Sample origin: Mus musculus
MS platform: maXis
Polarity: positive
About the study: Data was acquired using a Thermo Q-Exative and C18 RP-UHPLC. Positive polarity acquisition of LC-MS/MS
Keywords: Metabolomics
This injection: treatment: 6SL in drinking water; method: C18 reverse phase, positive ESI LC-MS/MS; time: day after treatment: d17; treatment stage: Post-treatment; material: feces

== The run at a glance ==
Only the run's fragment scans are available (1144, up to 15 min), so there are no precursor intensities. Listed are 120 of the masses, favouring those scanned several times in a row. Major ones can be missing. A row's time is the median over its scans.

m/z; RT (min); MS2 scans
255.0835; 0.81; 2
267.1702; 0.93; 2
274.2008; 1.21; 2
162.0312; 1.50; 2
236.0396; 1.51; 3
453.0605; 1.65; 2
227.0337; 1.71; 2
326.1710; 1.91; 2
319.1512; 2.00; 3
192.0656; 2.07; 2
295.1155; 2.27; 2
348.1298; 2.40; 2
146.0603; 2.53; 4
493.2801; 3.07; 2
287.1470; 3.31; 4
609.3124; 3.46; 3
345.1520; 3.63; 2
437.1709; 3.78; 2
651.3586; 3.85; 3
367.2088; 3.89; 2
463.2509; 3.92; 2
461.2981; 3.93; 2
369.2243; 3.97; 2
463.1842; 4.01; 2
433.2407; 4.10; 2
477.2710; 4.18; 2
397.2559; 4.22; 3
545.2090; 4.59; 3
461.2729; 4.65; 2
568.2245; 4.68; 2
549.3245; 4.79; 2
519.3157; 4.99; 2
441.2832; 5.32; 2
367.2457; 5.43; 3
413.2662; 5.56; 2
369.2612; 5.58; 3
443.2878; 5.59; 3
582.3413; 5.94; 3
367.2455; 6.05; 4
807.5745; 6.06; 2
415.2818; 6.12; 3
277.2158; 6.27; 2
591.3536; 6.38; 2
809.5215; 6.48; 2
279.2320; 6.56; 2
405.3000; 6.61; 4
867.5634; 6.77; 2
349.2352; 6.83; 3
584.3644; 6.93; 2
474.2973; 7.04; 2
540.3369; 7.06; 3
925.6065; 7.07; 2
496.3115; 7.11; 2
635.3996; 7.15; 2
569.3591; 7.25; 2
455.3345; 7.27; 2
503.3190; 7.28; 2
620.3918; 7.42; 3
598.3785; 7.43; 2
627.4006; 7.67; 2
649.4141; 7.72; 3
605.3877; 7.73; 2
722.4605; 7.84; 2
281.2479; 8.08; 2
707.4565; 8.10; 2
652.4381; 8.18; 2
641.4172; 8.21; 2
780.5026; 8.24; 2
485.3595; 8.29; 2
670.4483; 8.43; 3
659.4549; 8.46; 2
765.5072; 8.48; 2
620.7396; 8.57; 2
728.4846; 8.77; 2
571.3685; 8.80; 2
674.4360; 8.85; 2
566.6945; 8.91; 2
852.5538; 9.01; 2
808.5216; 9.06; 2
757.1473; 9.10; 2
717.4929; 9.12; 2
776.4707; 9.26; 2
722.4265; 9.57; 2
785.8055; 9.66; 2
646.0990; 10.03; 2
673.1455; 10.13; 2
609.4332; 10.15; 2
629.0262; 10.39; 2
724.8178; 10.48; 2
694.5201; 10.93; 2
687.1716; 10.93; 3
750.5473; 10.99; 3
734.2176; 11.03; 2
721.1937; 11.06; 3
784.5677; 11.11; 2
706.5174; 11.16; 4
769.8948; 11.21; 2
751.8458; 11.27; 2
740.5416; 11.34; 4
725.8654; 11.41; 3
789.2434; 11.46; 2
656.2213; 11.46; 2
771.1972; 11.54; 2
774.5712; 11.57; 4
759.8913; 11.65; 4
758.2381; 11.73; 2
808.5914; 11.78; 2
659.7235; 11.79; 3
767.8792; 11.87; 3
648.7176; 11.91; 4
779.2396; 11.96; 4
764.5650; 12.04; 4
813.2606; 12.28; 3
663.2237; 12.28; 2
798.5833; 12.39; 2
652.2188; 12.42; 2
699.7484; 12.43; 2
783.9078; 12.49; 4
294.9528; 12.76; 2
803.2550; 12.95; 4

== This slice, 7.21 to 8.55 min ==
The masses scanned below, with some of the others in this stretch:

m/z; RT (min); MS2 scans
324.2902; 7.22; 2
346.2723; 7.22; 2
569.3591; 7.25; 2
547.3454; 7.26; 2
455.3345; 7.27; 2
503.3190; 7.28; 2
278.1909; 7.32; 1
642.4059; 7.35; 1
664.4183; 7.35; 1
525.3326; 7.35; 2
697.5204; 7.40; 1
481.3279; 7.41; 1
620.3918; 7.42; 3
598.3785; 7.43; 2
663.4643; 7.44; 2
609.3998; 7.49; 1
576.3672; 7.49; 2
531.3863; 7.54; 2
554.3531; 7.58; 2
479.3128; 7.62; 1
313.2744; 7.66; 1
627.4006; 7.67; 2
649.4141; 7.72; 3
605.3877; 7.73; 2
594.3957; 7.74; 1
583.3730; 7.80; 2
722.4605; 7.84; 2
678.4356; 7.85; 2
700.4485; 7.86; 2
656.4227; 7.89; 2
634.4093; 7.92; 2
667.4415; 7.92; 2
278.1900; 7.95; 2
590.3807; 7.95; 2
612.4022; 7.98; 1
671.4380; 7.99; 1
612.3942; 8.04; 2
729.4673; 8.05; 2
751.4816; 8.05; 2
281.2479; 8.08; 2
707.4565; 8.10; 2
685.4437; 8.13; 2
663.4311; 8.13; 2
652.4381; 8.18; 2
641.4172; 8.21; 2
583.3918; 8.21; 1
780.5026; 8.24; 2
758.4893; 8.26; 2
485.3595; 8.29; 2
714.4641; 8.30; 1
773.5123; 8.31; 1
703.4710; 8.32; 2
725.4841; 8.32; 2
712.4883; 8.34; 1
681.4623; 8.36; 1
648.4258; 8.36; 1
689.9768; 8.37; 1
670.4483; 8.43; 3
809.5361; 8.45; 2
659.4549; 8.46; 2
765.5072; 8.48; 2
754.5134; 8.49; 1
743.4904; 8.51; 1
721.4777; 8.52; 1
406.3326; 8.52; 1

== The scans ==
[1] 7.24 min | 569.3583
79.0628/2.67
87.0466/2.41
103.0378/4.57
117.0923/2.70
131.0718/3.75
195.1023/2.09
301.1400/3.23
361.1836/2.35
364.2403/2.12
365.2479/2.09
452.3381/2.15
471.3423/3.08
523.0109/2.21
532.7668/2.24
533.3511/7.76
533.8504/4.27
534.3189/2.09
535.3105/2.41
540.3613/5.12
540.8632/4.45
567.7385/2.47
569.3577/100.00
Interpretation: Neutral losses: H2O + NH3 to 534.3189. No formula scored well. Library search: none.

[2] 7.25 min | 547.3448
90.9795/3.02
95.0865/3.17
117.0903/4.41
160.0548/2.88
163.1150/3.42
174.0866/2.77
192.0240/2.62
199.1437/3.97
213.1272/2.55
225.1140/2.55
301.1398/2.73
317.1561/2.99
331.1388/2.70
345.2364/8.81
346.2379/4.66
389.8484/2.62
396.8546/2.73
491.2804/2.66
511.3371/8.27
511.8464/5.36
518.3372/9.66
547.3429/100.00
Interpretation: Neutral losses: C4H8 to 491.2804. Fragments with one fitting formula: 174.0866 C6H12N3O3+. No formula scored well. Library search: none.

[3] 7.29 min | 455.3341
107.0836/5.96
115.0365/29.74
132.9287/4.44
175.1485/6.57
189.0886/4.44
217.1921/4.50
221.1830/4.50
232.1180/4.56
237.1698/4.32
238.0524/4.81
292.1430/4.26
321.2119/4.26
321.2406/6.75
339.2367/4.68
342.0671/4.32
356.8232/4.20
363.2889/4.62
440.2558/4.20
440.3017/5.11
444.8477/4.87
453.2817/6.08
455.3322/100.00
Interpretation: Best ion formula, uncertain: C24H48NaO6+.

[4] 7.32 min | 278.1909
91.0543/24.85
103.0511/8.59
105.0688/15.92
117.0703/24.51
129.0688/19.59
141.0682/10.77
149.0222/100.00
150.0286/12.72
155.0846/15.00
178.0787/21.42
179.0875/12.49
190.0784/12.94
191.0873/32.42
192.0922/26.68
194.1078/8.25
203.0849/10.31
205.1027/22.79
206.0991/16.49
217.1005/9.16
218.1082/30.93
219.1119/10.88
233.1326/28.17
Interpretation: Ion formula C20H24N+; adduct and structure open.

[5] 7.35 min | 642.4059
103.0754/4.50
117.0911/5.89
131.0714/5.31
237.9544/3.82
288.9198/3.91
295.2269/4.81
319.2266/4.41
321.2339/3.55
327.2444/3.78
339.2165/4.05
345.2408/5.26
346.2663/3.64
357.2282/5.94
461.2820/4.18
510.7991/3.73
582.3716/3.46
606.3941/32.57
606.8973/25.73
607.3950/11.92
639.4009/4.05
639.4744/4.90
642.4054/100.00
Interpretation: Fragments with one fitting formula: 117.0911 C6H13O2+, 103.0754 C5H11O2+. No formula scored well. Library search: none.

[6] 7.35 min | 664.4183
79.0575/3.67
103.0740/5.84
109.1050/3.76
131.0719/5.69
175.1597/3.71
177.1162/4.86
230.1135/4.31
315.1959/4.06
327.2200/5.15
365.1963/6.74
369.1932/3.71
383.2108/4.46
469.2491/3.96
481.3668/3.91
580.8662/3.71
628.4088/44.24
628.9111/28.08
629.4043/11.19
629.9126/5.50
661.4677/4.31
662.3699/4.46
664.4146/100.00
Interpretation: No formula scored well. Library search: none.

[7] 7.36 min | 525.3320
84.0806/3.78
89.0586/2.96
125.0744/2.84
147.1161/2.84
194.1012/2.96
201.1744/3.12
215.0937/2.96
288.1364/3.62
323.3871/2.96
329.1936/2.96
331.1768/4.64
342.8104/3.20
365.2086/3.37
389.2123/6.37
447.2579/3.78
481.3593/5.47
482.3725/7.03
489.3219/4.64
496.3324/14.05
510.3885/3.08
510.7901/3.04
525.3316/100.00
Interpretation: Fragments with one fitting formula: 147.1161 C11H15+, 84.0806 C5H10N+. Possible markers: 84.0806 (lysine or pipecolate immonium). No formula scored well. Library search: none.

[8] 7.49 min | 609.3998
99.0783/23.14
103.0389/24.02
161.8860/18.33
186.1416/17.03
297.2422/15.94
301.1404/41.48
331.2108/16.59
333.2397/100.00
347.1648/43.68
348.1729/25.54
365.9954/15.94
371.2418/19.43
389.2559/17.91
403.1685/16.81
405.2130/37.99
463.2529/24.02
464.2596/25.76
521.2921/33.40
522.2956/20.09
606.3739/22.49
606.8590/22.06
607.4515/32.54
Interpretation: Fragments with one fitting formula: 103.0389 C4H7O3+. No formula scored well. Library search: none.

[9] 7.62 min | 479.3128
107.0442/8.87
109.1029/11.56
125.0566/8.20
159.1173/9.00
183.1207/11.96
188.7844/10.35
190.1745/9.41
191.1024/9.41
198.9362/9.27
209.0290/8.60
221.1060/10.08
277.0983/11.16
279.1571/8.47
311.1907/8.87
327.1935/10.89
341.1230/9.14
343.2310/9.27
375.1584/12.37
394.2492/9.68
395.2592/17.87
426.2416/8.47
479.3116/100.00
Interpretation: Best ion formula, uncertain: C29H44NaO4+.

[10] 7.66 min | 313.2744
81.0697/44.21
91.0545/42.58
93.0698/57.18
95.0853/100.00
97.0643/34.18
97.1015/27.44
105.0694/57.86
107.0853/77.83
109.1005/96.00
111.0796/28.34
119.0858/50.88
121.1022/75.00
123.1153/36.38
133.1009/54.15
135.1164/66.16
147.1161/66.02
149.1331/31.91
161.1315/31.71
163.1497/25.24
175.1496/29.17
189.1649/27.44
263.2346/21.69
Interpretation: Ion C19H37O3+, likely [M+H]+ of C19H36O3; structure open.
Annotated peaks:
- 161.1315 C12H17+
- 149.1331 C11H17+
- 147.1161 C11H15+
- 135.1164 C10H15+
- 133.1009 C10H13+
- 119.0858 C9H11+
- 111.0796 C7H11O+
- 109.1005 C8H13+
- 107.0853 C8H11+
- 105.0694 C8H9+
- 97.1015 C7H13+
- 97.0643 C6H9O+
- 95.0853 C7H11+
- 93.0698 C7H9+
- 91.0545 C7H7+
- 81.0697 C6H9+

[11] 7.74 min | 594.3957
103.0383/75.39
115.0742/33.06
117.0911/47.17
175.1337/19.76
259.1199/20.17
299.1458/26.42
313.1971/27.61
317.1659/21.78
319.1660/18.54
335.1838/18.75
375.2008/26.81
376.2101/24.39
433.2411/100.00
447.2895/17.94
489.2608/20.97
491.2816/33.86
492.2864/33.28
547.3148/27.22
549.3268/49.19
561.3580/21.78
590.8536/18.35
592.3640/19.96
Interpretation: Fragments with one fitting formula: 117.0911 C6H13O2+, 103.0383 C4H7O3+. No formula scored well. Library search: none.

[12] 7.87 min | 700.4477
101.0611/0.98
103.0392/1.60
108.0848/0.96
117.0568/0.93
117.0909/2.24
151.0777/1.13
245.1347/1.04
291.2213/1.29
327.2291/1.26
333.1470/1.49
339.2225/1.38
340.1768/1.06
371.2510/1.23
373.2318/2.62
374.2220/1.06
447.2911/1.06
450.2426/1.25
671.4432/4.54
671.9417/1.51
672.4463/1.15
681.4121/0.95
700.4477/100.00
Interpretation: Fragments with one fitting formula: 103.0392 C4H7O3+. No formula scored well. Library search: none.

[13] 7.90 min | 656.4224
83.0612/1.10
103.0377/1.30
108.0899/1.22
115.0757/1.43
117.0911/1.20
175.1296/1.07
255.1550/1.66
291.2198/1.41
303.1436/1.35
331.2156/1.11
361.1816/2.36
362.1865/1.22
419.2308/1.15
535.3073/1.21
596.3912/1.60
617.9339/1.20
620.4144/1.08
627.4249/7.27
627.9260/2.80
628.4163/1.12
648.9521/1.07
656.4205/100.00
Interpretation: Fragments with one fitting formula: 117.0911 C6H13O2+, 115.0757 C6H11O2+. No formula scored well. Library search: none.

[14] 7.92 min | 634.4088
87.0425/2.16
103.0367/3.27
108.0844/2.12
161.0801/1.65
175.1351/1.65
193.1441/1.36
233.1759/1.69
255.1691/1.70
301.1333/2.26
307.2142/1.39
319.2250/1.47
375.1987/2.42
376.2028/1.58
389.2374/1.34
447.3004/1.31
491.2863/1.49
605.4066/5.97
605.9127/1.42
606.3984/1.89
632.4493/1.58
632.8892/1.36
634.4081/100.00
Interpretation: No formula scored well. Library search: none.

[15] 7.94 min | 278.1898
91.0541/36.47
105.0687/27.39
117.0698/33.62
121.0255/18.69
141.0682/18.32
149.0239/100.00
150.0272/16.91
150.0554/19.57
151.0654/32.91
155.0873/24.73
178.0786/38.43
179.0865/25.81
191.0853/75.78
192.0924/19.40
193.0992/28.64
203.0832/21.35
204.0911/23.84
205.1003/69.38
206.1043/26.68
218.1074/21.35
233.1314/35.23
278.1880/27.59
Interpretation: Ion formula C20H24N+; adduct and structure open. A better scan would help confirm this. Much of the strong signal is not assigned to this ion.

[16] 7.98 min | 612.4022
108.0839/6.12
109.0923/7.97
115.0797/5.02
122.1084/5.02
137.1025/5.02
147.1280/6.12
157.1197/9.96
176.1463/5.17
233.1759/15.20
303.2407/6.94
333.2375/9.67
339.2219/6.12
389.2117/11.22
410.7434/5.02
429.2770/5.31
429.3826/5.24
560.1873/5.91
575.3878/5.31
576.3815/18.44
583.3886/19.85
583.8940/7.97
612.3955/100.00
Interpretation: Neutral losses: 2 H2O to 576.3815. No formula scored well. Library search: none.

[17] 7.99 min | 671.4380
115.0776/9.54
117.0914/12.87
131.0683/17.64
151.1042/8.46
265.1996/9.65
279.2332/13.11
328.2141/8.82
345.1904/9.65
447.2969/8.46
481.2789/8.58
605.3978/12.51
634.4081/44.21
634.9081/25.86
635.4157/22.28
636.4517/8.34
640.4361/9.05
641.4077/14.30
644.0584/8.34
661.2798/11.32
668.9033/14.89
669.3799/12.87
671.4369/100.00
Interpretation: Neutral losses: 2 H2O to 635.4157. Fragments with one fitting formula: 117.0914 C6H13O2+. No formula scored well. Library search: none.

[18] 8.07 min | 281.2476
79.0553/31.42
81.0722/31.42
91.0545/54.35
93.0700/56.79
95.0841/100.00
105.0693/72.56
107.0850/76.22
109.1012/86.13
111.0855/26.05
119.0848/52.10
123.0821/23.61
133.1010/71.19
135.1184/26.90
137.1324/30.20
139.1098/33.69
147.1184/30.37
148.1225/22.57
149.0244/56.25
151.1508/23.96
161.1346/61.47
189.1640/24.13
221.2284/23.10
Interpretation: Ion formula C18H33O2+; adduct and structure open. A better scan would help confirm this.

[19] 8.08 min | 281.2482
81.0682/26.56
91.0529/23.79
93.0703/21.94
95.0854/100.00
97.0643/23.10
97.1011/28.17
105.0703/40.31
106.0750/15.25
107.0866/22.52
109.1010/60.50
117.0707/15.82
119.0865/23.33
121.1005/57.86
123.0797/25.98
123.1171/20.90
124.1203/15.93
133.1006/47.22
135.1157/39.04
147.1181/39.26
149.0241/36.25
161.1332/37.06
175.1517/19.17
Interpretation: Ion formula C18H33O2+; adduct and structure open.
Annotated peaks:
- 135.1157 C10H15+
- 133.1006 C10H13+
- 123.1171 C9H15+
- 123.0797 C8H11O+
- 121.1005 C9H13+
- 109.1010 C8H13+
- 105.0703 C8H9+
- 97.1011 C7H13+
- 97.0643 C6H9O+
- 95.0854 C7H11+
- 93.0703 C7H9+

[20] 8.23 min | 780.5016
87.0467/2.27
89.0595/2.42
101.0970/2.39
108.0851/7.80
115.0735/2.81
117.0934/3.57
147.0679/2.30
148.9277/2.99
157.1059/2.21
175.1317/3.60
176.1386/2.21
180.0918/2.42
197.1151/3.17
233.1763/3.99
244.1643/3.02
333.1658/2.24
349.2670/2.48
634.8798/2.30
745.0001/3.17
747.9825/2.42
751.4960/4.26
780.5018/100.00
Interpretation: Fragments with one fitting formula: 89.0595 C4H9O2+. Possible markers: 89.0595 (polyethylene glycol unit). No formula scored well. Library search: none.

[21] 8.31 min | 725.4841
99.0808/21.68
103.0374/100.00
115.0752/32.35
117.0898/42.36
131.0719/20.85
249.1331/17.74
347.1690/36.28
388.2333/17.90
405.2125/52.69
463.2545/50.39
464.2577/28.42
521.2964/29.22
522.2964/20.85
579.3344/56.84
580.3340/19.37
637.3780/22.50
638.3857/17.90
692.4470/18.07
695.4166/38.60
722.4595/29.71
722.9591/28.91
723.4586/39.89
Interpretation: Fragments with one fitting formula: 99.0808 C6H11O+. No formula scored well. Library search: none.

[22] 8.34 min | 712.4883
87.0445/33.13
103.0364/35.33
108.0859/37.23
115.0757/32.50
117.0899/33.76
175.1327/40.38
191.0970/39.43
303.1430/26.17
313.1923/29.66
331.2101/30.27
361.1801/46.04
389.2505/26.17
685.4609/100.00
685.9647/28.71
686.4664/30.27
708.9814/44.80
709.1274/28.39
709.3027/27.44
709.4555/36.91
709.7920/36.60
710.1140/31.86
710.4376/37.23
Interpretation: Fragments with one fitting formula: 115.0757 C6H11O2+, 87.0445 C4H7O2+. No formula scored well. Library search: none.

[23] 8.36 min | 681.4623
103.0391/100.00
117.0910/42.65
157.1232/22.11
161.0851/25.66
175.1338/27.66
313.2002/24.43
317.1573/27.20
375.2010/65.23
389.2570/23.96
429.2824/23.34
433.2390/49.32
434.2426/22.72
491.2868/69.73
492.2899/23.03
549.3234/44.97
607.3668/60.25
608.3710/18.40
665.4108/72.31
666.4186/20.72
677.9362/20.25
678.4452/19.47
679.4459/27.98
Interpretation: Fragments with one fitting formula: 117.0910 C6H13O2+, 103.0391 C4H7O3+. No formula scored well. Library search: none.

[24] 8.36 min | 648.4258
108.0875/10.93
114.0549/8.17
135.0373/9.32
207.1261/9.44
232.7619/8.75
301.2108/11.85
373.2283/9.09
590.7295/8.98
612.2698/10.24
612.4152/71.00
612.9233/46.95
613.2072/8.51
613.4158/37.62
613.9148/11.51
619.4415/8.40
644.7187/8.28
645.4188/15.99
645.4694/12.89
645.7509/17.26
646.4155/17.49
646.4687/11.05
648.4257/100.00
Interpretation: Fragments with one fitting formula: 114.0549 C5H8NO2+. No formula scored well. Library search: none.

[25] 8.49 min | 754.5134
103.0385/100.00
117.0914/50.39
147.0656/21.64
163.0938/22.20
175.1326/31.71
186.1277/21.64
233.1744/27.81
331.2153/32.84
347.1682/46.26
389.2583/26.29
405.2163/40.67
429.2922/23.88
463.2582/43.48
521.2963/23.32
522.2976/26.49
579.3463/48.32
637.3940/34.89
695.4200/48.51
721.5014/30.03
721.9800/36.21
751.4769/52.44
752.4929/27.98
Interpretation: Fragments with one fitting formula: 117.0914 C6H13O2+, 103.0385 C4H7O3+. No formula scored well. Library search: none.

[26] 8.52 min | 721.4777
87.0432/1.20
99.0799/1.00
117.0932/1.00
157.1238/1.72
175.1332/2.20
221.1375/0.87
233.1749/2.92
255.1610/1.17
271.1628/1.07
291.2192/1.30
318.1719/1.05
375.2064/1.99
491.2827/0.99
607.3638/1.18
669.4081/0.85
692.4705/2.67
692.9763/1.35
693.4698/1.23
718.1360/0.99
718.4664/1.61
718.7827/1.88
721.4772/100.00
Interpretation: Fragments with one fitting formula: 87.0432 C4H7O2+. No formula scored well. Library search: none.

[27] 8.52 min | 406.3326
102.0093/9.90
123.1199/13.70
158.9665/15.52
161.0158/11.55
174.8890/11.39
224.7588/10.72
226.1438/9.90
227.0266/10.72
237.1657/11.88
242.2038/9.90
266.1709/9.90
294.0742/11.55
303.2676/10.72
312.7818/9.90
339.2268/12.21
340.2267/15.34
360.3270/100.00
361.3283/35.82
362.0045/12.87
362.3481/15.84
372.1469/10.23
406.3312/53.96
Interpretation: Best ion formula, uncertain: C25H44NO3+.

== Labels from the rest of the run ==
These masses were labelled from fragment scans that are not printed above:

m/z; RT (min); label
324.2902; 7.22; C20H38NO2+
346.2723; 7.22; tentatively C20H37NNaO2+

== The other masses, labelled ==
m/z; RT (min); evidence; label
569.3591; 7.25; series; likely a PEG-type polymer or detergent, in a series 44.026 Da apart in neutral mass
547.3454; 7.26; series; likely a PEG-type polymer or detergent, in a series 44.026 Da apart in neutral mass
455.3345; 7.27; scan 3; tentatively C24H48NaO6+
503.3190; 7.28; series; likely a PEG-type polymer or detergent, in a series 44.026 Da apart in neutral mass
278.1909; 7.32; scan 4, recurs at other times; probably C20H24N+ (perhaps background, or a peak's tail)
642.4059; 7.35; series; likely a PEG-type polymer or detergent, in a series 44.026 Da apart in neutral mass
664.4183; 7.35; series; likely a PEG-type polymer or detergent, in a series 44.026 Da apart in neutral mass
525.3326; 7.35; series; likely a PEG-type polymer or detergent, in a series 44.026 Da apart in neutral mass
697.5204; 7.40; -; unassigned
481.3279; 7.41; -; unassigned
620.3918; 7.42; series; likely a PEG-type polymer or detergent, in a series 44.026 Da apart in neutral mass
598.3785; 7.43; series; likely a PEG-type polymer or detergent, in a series 44.026 Da apart in neutral mass
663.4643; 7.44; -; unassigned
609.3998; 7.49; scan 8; unassigned
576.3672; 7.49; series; likely a PEG-type polymer or detergent, in a series 44.026 Da apart in neutral mass
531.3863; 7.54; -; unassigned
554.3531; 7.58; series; likely a PEG-type polymer or detergent, in a series 44.026 Da apart in neutral mass
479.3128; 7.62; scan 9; tentatively C29H44NaO4+
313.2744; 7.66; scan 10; probably C19H36O3 [M+H]+
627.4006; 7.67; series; likely a PEG-type polymer or detergent, in a series 44.026 Da apart in neutral mass
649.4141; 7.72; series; likely a PEG-type polymer or detergent, in a series 44.026 Da apart in neutral mass
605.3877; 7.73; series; likely a PEG-type polymer or detergent, in a series 44.026 Da apart in neutral mass
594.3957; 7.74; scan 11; unassigned
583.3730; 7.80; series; likely a PEG-type polymer or detergent, in a series 44.026 Da apart in neutral mass
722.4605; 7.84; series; likely a PEG-type polymer or detergent, in a series 44.026 Da apart in neutral mass
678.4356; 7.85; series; likely a PEG-type polymer or detergent, in a series 44.026 Da apart in neutral mass
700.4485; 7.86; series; likely a PEG-type polymer or detergent, in a series 44.026 Da apart in neutral mass
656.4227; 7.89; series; likely a PEG-type polymer or detergent, in a series 44.026 Da apart in neutral mass
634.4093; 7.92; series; likely a PEG-type polymer or detergent, in a series 44.026 Da apart in neutral mass
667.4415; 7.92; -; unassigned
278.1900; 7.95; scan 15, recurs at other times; probably C20H24N+ (the spectrum may be mixed) (perhaps background, or a peak's tail)
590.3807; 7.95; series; likely a PEG-type polymer or detergent, in a series 44.026 Da apart in neutral mass
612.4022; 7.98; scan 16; unassigned
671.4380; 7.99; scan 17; unassigned
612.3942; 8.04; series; likely a PEG-type polymer or detergent, in a series 44.026 Da apart in neutral mass
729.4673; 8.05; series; likely a PEG-type polymer or detergent, in a series 44.026 Da apart in neutral mass
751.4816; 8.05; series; likely a PEG-type polymer or detergent, in a series 44.026 Da apart in neutral mass
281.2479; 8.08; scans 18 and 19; probably C18H33O2+
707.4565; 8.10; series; likely a PEG-type polymer or detergent, in a series 44.026 Da apart in neutral mass
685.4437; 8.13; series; likely a PEG-type polymer or detergent, in a series 44.026 Da apart in neutral mass
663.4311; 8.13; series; likely a PEG-type polymer or detergent, in a series 44.026 Da apart in neutral mass
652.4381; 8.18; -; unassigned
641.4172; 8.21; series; likely a PEG-type polymer or detergent, in a series 44.026 Da apart in neutral mass
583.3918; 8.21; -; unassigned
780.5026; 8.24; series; likely a PEG-type polymer or detergent, in a series 44.026 Da apart in neutral mass
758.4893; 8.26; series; likely a PEG-type polymer or detergent, in a series 44.026 Da apart in neutral mass
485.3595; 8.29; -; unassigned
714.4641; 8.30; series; likely a PEG-type polymer or detergent, in a series 44.026 Da apart in neutral mass
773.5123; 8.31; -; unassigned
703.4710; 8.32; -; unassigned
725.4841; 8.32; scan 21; unassigned
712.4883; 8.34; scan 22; unassigned
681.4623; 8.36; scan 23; unassigned
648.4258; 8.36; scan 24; unassigned
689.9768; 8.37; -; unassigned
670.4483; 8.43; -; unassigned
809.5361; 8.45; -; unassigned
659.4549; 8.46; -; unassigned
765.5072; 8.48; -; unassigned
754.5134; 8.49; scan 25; unassigned
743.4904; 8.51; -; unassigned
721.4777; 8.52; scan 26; unassigned
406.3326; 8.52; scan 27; tentatively C25H44NO3+